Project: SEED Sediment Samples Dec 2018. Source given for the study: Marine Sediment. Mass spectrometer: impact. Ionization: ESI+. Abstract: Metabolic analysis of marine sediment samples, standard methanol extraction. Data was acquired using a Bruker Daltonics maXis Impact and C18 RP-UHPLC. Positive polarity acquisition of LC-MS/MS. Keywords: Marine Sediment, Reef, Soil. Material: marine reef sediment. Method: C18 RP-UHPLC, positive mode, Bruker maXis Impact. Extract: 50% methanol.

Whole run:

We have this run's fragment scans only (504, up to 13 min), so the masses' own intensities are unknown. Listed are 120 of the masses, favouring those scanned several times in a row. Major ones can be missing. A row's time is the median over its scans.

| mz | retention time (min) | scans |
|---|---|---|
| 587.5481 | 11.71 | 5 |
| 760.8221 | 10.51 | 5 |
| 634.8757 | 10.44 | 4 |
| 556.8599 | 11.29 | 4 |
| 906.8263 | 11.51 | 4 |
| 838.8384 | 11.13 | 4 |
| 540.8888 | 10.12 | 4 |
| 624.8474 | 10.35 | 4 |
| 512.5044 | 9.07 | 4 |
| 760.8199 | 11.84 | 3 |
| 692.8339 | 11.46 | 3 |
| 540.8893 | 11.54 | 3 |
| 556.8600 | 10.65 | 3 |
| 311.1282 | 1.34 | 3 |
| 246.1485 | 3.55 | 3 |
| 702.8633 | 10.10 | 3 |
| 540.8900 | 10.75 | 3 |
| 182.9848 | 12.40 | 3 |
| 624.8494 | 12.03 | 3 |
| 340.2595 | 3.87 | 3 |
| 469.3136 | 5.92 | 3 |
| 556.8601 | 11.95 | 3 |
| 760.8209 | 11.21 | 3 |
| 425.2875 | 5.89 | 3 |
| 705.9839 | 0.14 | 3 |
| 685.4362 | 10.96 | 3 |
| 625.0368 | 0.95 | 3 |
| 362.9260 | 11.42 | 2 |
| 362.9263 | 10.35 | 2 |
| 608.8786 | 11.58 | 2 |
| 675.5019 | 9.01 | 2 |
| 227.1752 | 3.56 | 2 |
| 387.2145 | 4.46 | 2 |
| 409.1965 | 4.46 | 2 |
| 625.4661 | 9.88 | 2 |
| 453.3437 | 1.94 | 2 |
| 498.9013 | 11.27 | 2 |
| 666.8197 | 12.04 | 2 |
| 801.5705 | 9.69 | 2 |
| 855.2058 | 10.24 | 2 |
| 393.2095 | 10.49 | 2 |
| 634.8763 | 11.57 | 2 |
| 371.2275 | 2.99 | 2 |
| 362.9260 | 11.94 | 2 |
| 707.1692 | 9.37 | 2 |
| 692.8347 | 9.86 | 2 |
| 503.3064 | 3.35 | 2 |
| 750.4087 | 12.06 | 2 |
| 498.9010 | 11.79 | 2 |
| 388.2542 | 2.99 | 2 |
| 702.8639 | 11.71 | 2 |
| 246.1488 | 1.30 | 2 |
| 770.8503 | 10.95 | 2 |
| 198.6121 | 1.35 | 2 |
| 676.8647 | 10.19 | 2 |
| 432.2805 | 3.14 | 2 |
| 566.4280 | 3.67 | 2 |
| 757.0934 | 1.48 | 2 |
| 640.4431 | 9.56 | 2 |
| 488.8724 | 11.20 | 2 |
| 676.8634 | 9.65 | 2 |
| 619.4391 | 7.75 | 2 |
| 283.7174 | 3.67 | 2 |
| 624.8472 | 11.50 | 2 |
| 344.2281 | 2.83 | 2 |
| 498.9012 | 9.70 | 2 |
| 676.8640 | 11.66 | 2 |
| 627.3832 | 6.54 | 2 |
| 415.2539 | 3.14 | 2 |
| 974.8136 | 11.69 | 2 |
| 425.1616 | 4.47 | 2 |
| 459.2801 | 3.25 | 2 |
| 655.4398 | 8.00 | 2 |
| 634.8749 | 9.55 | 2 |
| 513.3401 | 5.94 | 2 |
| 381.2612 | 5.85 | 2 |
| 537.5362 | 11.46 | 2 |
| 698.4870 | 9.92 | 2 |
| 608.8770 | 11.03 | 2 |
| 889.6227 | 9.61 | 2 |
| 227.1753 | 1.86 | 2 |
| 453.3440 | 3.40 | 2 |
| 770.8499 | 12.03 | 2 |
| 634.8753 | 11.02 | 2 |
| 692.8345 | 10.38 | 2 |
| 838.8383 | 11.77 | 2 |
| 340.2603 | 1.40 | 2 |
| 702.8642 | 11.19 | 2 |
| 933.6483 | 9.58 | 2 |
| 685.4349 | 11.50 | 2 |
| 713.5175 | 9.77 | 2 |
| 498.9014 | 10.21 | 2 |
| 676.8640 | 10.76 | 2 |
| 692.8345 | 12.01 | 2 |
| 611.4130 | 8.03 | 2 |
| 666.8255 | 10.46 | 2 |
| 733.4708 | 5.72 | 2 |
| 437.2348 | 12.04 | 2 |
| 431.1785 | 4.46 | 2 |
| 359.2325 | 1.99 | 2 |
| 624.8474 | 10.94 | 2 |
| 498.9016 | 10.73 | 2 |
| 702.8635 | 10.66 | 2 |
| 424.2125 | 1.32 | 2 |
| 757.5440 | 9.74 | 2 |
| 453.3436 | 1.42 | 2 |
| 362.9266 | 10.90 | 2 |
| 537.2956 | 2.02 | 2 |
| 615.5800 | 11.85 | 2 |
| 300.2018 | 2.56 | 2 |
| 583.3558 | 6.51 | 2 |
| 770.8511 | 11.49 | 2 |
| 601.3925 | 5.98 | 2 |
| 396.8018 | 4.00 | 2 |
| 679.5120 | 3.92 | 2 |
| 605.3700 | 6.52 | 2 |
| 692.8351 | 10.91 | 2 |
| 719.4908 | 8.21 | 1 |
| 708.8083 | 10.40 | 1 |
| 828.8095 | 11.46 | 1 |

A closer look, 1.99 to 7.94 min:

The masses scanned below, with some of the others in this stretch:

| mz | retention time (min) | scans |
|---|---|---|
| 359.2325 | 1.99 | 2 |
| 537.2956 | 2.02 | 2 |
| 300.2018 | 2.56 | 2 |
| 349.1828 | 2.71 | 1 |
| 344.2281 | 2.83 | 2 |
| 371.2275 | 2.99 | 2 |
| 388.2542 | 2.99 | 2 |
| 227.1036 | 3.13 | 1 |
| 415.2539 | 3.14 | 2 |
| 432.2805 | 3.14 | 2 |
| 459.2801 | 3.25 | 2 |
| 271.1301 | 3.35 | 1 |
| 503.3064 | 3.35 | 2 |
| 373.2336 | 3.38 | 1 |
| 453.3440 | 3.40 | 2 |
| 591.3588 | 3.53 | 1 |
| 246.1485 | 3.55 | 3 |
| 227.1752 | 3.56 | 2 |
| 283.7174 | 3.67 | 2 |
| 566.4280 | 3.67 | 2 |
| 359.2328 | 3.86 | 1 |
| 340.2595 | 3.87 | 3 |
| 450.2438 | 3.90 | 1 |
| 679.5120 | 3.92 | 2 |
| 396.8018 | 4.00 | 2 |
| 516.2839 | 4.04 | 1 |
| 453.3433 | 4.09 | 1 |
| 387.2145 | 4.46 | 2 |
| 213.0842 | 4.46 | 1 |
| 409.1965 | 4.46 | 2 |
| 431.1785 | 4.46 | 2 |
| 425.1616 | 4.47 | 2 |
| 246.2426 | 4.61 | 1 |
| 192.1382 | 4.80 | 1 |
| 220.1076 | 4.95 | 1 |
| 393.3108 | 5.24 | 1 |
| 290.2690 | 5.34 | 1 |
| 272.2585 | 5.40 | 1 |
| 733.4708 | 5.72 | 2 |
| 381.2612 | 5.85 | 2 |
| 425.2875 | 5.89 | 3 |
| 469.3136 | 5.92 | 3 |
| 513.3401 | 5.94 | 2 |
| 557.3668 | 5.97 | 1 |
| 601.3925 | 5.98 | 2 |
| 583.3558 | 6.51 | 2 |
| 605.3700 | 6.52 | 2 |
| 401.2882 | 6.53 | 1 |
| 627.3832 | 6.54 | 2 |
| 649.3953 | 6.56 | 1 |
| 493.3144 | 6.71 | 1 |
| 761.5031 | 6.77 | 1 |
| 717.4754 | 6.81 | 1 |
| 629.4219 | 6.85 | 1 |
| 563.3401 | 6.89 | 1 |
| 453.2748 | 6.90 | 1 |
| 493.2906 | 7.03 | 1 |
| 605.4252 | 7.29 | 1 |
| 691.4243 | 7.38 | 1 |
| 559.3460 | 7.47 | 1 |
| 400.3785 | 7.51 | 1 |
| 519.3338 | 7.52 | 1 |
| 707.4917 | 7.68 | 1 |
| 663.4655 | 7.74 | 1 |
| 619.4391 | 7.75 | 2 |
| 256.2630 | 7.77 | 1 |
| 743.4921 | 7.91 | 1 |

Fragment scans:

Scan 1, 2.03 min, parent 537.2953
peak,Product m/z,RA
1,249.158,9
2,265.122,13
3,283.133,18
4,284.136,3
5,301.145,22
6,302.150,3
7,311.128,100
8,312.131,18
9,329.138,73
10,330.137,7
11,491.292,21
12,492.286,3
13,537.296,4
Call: Ranked ion formulas (unconfirmed): C31H41N2O6+, score 0.84. The first would be C31H40N2O6 as [M+H]+. Assuming C31H41N2O6+: peaks explained: 329.138 C19H21O5+, 311.128 C19H19O4+, 283.133 C18H19O3+, 265.122 C18H17O2+. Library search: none.

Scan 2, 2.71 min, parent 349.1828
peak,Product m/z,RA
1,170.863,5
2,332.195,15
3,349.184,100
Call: Ion formula C14H30NaO8+; adduct and structure open. This ion alone may not settle the call.

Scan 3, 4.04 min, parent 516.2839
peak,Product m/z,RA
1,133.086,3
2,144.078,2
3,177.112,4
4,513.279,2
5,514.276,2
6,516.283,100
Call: [M+NH4]+ of C22H42O10S; a weak lead is CCCCCCCCCCCCOCCOCCOCCOC(=O)CC(C(=O)O)S(=O)(=O)O or something close to it. This scan alone may not settle the call.
Peaks:
  177.112: C8H17O4+
  133.086: C6H13O3+

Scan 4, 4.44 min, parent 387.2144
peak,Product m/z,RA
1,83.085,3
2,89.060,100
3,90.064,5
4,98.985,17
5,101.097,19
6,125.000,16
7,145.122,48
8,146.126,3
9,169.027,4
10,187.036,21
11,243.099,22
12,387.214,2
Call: [M+H]+ of C16H35O8P, probably bis[2-(2-butoxyethoxy)ethyl] hydrogen phosphate, CCCCOCCOCCOP(=O)(O)OCCOCCOCCCC. Likely class: Organic phosphoric acids and derivatives.
Candidates for C16H35O8P [M+H]+, with the chance of each:
  bis[2-(2-butoxyethoxy)ethyl] hydrogen phosphate, CCCCOCCOCCOP(=O)(O)OCCOCCOCCCC: 0.70
  something else: 0.30
Peaks:
  387.214: C16H36O8P+ (precursor)
  243.099: C8H20O6P+ from *OP(=O)(O)OCCOCCOCCCC
  187.036: C4H12O6P+
  169.027: C4H10O5P+
  145.122: C8H17O2+ from *CCOCCOCCCC
  125.000: C2H6O4P+
  101.097: C6H13O+ from *CCOCCCC
  98.985: H4O4P+
  89.060: C4H9O2+

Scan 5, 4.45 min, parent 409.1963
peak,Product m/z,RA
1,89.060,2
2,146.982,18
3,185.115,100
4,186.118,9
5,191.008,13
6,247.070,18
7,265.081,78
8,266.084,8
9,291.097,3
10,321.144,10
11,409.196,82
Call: Elutes with scan 4, and the two masses fit one molecule, C16H35O8P, as [M+H]+ there and [M+Na]+ here. Tentatively bis[2-(2-butoxyethoxy)ethyl] hydrogen phosphate, CCCCOCCOCCOP(=O)(O)OCCOCCOCCCC (C16H35O8P, [M+Na]+). Likely class: Organic phosphoric acids and derivatives.
Candidates for C16H35O8P [M+Na]+, with the chance of each:
  bis[2-(2-butoxyethoxy)ethyl] hydrogen phosphate, CCCCOCCOCCOP(=O)(O)OCCOCCOCCCC: 0.69
  something else: 0.31
Peaks:
  409.196: C16H35NaO8P+ (precursor)
  321.144: C12H27NaO6P+ (loss of C4H8O2)
  265.081: C8H19NaO6P+ (loss of C8H16O2)
  247.070: C8H17NaO5P+ (loss of C8H18O3)
  191.008: C4H9NaO5P+
  185.115: C8H18NaO3+
  146.982: C2H5NaO4P+

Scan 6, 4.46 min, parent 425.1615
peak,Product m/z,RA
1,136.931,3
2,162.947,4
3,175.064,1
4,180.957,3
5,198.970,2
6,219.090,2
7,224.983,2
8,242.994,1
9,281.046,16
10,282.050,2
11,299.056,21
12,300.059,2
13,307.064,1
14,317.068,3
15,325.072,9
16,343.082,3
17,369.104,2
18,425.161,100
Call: Likely metal adduct ion.

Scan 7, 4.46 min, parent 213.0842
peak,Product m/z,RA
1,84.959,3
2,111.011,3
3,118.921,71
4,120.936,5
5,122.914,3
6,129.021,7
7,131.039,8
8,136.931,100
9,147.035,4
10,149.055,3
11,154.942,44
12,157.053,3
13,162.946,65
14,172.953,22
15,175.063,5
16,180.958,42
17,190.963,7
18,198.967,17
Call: Likely inorganic or metal-containing ion.

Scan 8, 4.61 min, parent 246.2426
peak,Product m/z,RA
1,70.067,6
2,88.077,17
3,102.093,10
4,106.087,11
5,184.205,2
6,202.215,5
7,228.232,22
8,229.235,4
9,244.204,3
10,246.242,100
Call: Ion formula C14H32NO2+; adduct and structure open. This scan alone may not settle the call.

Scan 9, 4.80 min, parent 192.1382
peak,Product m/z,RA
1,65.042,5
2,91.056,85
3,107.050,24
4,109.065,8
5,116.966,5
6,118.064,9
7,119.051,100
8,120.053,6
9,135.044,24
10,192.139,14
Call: Ion formula C12H18NO+; adduct and structure open. This scan alone may not settle the call.

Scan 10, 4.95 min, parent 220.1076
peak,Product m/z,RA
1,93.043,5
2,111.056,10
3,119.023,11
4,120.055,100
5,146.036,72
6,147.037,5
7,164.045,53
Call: Mass differences fit C4H8 to 164.045. Ranked ion formulas (unconfirmed): C11H14N3O2+, score 0.40. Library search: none.

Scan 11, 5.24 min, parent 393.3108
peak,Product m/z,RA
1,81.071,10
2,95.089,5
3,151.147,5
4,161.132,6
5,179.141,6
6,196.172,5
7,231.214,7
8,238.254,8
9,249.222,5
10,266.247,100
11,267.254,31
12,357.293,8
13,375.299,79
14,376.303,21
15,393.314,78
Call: Mass differences fit H2O to 375.299. Formula: undetermined. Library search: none.

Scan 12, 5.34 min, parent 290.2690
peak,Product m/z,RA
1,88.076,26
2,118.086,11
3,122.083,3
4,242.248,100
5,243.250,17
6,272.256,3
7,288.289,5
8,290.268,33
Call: Ion formula probably C16H36NO3+.
Candidates for C16H36NO3 [M]+, with the chance of each:
  dodecyl-hydroxy-bis(2-hydroxyethyl)azanium, CCCCCCCCCCCC[N+](O)(CCO)CCO: 0.43
  something else: 0.57
Peaks:
  290.268: C16H36NO3+ (precursor)
  242.248: C15H32NO+ (loss of CH4O2)
  118.086: C5H12NO2+ (loss of C11H24O)
  88.076: C4H10NO+

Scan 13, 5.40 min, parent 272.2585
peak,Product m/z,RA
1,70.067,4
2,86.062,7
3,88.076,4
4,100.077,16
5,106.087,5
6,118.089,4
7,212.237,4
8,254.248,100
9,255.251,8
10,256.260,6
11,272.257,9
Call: Likely formula C16H33NO2 ([M+H]+, ion C16H34NO2+).
Candidates for C16H33NO2 [M+H]+, with the chance of each:
  CCCCCCCCCCCCN1CCOC(O)C1 (in silico): 0.11
  something else: 0.89
Peaks:
  272.257: C16H34NO2+ (precursor)
  254.248: C16H32NO+ (loss of H2O)
  106.087: C4H12NO2+ (loss of C12H22)
  88.076: C4H10NO+ (loss of C12H24O)

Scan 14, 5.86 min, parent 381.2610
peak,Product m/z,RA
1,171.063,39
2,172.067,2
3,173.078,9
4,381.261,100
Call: Ion formula probably C20H38NaO5+.
Peaks:
  381.261: C20H38NaO5+ (precursor)
  173.078: C6H14NaO4+
  171.063: C6H12NaO4+

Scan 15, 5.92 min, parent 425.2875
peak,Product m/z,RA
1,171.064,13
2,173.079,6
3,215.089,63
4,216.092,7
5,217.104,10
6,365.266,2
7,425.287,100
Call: Likely formula C22H42O6 ([M+Na]+, ion C22H42NaO6+).
Peaks:
  425.287: C22H42NaO6+ (precursor)
  217.104: C8H18NaO5+
  215.089: C8H16NaO5+
  173.079: C6H14NaO4+
  171.064: C6H12NaO4+

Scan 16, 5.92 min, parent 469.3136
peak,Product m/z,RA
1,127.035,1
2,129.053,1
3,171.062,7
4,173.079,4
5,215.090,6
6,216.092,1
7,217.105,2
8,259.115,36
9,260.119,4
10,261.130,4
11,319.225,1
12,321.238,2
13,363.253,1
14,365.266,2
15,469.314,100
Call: Ranked ion formulas (unconfirmed): C24H46NaO7+, score 0.42. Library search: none.

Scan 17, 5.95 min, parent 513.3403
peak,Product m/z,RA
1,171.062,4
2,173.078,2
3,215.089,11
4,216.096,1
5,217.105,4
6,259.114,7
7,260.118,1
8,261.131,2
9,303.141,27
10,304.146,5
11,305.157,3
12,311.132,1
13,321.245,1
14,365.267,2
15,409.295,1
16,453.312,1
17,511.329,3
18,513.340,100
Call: Likely formula C26H50O8 ([M+Na]+, ion C26H50NaO8+).
Peaks:
  513.340: C26H50NaO8+ (precursor)
  365.267: C20H38NaO4+ (loss of C6H12O4)
  305.157: C12H26NaO7+
  303.141: C12H24NaO7+
  261.131: C10H22NaO6+
  259.114: C10H20NaO6+
  217.105: C8H18NaO5+
  215.089: C8H16NaO5+
  173.078: C6H14NaO4+
  171.062: C6H12NaO4+

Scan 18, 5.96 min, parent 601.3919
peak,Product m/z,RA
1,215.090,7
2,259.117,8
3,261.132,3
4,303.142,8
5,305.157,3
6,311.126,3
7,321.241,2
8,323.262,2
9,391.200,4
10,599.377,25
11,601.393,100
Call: Formula: undetermined. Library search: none.

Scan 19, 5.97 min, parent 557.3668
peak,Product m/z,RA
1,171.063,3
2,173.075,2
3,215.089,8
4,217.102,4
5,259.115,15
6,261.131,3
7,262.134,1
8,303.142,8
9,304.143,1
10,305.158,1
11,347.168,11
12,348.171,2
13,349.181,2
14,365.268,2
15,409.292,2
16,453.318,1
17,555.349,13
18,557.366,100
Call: Ion formula probably C28H54NaO9+.
Peaks:
  557.366: C28H54NaO9+ (precursor)
  453.318: C24H46NaO6+ (loss of C4H8O3)
  409.292: C22H42NaO5+ (loss of C6H12O4)
  347.168: C14H28NaO8+
  305.158: C14H25O7+
  303.142: C12H24NaO7+
  261.131: C10H22NaO6+
  259.115: C10H20NaO6+
  215.089: C8H16NaO5+
  171.063: C6H12NaO4+

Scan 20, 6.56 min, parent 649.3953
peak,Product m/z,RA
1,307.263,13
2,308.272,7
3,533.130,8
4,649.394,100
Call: Ion formula probably C34H58NaO10+. This scan alone may not settle the call.
Peaks:
  649.394: C34H58NaO10+ (precursor)
  307.263: C20H35O2+

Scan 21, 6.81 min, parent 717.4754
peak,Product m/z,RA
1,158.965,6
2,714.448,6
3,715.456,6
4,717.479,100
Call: Ion formula probably C44H66N2O4P+. This scan alone may not settle the call.

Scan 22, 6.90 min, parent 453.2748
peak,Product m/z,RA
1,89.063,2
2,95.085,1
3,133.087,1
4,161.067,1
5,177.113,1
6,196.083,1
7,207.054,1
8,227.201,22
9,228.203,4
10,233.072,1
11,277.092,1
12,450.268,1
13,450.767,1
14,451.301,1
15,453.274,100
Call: Tentatively Repaglinide, CCOc1cc(CC(=O)NC(CC(C)C)c2ccccc2N2CCCCC2)ccc1C(=O)O (C27H36N2O4, [M+H]+). This scan alone may not settle the call.
Candidates for C27H36N2O4 [M+H]+, with the chance of each:
  Repaglinide, CCOc1cc(CC(=O)NC(CC(C)C)c2ccccc2N2CCCCC2)ccc1C(=O)O: 0.56
  something else: 0.44
Peaks:
  453.274: C27H37N2O4+ (precursor)
  227.201: C14H27O2+

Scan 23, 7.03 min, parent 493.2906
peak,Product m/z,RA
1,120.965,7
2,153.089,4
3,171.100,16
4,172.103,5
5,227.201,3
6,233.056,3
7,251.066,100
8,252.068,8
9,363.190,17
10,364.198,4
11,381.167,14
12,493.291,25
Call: Likely formula C22H47O8P ([M+Na]+, ion C22H47NaO8P+).
Peaks:
  493.291: C22H47NaO8P+ (precursor)
  363.190: C15H33NaO6P+ (loss of C7H14O2)
  251.066: C7H17NaO6P+
  171.100: C7H16NaO3+

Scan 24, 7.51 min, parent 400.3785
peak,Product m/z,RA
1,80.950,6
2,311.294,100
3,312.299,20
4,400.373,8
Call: [M]+ of C24H50NO3; a weak lead is 2-hydroxyethyl-dimethyl-(2-octadecanoyloxyethyl)azanium, CCCCCCCCCCCCCCCCCC(=O)OCC[N+](C)(C)CCO or something close to it.
Candidates for C24H50NO3 [M]+, with the chance of each:
  2-hydroxyethyl-dimethyl-(2-octadecanoyloxyethyl)azanium, CCCCCCCCCCCCCCCCCC(=O)OCC[N+](C)(C)CCO: 0.42
  something else: 0.58
Peaks:
  311.294: C20H39O2+ (loss of C4H11NO)

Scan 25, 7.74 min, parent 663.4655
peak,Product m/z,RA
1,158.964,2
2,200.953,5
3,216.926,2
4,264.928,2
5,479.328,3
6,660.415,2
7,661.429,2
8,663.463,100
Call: Ion formula probably C33H68NaO11+. This ion alone may not settle the call.

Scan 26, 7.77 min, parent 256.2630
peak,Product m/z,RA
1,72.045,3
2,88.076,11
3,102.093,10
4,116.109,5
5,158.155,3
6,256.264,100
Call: Likely formula C16H33NO ([M+H]+, ion C16H34NO+).

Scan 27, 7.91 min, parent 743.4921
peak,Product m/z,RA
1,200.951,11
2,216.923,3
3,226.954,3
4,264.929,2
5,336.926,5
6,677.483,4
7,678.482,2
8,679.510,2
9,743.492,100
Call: Ion formula probably C38H72NaO12+. This ion alone may not settle the call.

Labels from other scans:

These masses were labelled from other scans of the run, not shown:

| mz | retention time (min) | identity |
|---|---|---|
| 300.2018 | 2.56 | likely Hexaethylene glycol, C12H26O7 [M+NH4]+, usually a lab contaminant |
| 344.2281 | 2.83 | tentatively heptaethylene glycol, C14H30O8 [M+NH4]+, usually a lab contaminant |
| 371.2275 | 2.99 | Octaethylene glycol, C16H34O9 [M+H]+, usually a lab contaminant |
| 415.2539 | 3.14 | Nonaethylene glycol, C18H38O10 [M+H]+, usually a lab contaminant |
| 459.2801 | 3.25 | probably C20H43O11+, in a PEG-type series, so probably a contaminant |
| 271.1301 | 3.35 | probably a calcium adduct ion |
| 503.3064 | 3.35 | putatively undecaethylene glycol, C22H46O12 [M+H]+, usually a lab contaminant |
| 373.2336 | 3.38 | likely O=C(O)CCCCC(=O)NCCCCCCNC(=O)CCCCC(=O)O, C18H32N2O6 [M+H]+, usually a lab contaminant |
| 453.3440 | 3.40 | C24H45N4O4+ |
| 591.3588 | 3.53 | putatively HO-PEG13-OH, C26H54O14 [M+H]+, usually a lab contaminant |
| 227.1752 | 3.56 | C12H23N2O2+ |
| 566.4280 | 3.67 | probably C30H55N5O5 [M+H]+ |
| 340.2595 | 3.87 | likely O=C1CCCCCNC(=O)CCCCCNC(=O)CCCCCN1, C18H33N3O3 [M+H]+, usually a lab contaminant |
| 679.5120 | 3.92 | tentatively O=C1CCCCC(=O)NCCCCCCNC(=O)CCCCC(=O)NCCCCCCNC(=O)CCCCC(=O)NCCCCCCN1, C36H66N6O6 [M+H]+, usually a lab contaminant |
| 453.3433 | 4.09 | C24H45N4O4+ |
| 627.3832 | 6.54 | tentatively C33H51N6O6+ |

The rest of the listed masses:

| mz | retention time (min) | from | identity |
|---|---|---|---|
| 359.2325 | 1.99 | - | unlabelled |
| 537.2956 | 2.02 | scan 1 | unlabelled |
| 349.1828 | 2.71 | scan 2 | probably C14H30NaO8+ |
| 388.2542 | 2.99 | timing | probably [M+NH4]+ of the molecule that gives 371.2275 (Octaethylene glycol), usually a lab contaminant |
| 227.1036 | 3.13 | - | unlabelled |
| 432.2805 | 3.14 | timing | probably [M+NH4]+ of the molecule that gives 415.2539 (Nonaethylene glycol), usually a lab contaminant |
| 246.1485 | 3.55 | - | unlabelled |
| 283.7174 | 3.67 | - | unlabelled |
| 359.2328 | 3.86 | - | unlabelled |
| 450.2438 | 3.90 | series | likely an ethoxylated polymer, one of a series with steps of C2H4O |
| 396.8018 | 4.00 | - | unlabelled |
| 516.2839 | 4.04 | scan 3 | tentatively CCCCCCCCCCCCOCCOCCOCCOC(=O)CC(C(=O)O)S(=O)(=O)O or an isomer, C22H42O10S [M+NH4]+, usually a lab contaminant |
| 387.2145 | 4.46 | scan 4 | likely bis[2-(2-butoxyethoxy)ethyl] hydrogen phosphate, C16H35O8P [M+H]+, usually a lab contaminant |
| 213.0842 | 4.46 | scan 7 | probably an inorganic or metal-containing ion |
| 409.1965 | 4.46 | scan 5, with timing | probably [M+Na]+ of the molecule that gives 387.2145 (C16H35O8P), usually a lab contaminant |
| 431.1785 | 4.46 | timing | probably [M+2Na-H]+ of the molecule that gives 387.2145 (C16H35O8P), usually a lab contaminant |
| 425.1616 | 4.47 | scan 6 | probably a metal adduct ion |
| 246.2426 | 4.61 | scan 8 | probably C14H32NO2+ |
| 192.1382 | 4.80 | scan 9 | probably C12H18NO+ |
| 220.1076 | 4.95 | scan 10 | unlabelled |
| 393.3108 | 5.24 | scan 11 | unlabelled |
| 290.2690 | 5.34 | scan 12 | tentatively C16H36NO3+ |
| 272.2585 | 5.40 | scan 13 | probably C16H33NO2 [M+H]+ |
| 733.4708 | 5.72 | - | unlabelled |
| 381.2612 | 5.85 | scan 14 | tentatively C20H38NaO5+, in a PEG-type series, so probably a contaminant |
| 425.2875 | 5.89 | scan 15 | probably C22H42O6 [M+Na]+, in a PEG-type series, so probably a contaminant |
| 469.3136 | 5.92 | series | likely an ethoxylated polymer, one of a series with steps of C2H4O |
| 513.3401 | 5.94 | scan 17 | probably C26H50O8 [M+Na]+, in a PEG-type series, so probably a contaminant |
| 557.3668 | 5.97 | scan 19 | tentatively C28H54NaO9+, in a PEG-type series, so probably a contaminant |
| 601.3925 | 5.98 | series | likely an ethoxylated polymer, one of a series with steps of C2H4O |
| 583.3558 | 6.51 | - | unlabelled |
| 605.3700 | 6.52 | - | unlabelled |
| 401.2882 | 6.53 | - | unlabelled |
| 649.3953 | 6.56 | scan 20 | tentatively C34H58NaO10+ |
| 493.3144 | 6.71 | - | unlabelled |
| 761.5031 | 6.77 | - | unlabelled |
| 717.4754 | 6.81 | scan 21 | tentatively C44H66N2O4P+ |
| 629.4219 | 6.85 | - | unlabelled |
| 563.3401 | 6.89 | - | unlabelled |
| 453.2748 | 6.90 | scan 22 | tentatively Repaglinide, C27H36N2O4 [M+H]+ |
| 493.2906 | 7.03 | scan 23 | probably C22H47O8P [M+Na]+ |
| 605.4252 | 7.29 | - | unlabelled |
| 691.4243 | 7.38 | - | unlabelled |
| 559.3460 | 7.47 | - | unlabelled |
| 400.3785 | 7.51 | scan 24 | tentatively 2-hydroxyethyl-dimethyl-(2-octadecanoyloxyethyl)azanium or an isomer, C24H50NO3 [M]+, usually a lab contaminant |
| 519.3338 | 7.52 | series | likely an ethoxylated polymer, one of a series with steps of C2H4O |
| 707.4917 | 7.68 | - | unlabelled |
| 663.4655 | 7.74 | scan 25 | tentatively C33H68NaO11+ |
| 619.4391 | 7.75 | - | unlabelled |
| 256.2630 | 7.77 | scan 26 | probably C16H33NO [M+H]+ |
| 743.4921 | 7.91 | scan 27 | tentatively C38H72NaO12+ |

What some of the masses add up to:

- At 2.99 min, 2 masses probably come from one molecule, Octaethylene glycol (C16H34O9), usually a lab contaminant: 371.2275 [M+H]+ and 388.2542 [M+NH4]+.
- At 3.14 min, 2 masses probably come from one molecule, Nonaethylene glycol (C18H38O10), usually a lab contaminant: 415.2539 [M+H]+ and 432.2805 [M+NH4]+.
- At 4.46 min, 3 masses probably come from one molecule, likely bis[2-(2-butoxyethoxy)ethyl] hydrogen phosphate (C16H35O8P), usually a lab contaminant: 387.2145 [M+H]+, 409.1965 [M+Na]+ and 431.1785 [M+2Na-H]+.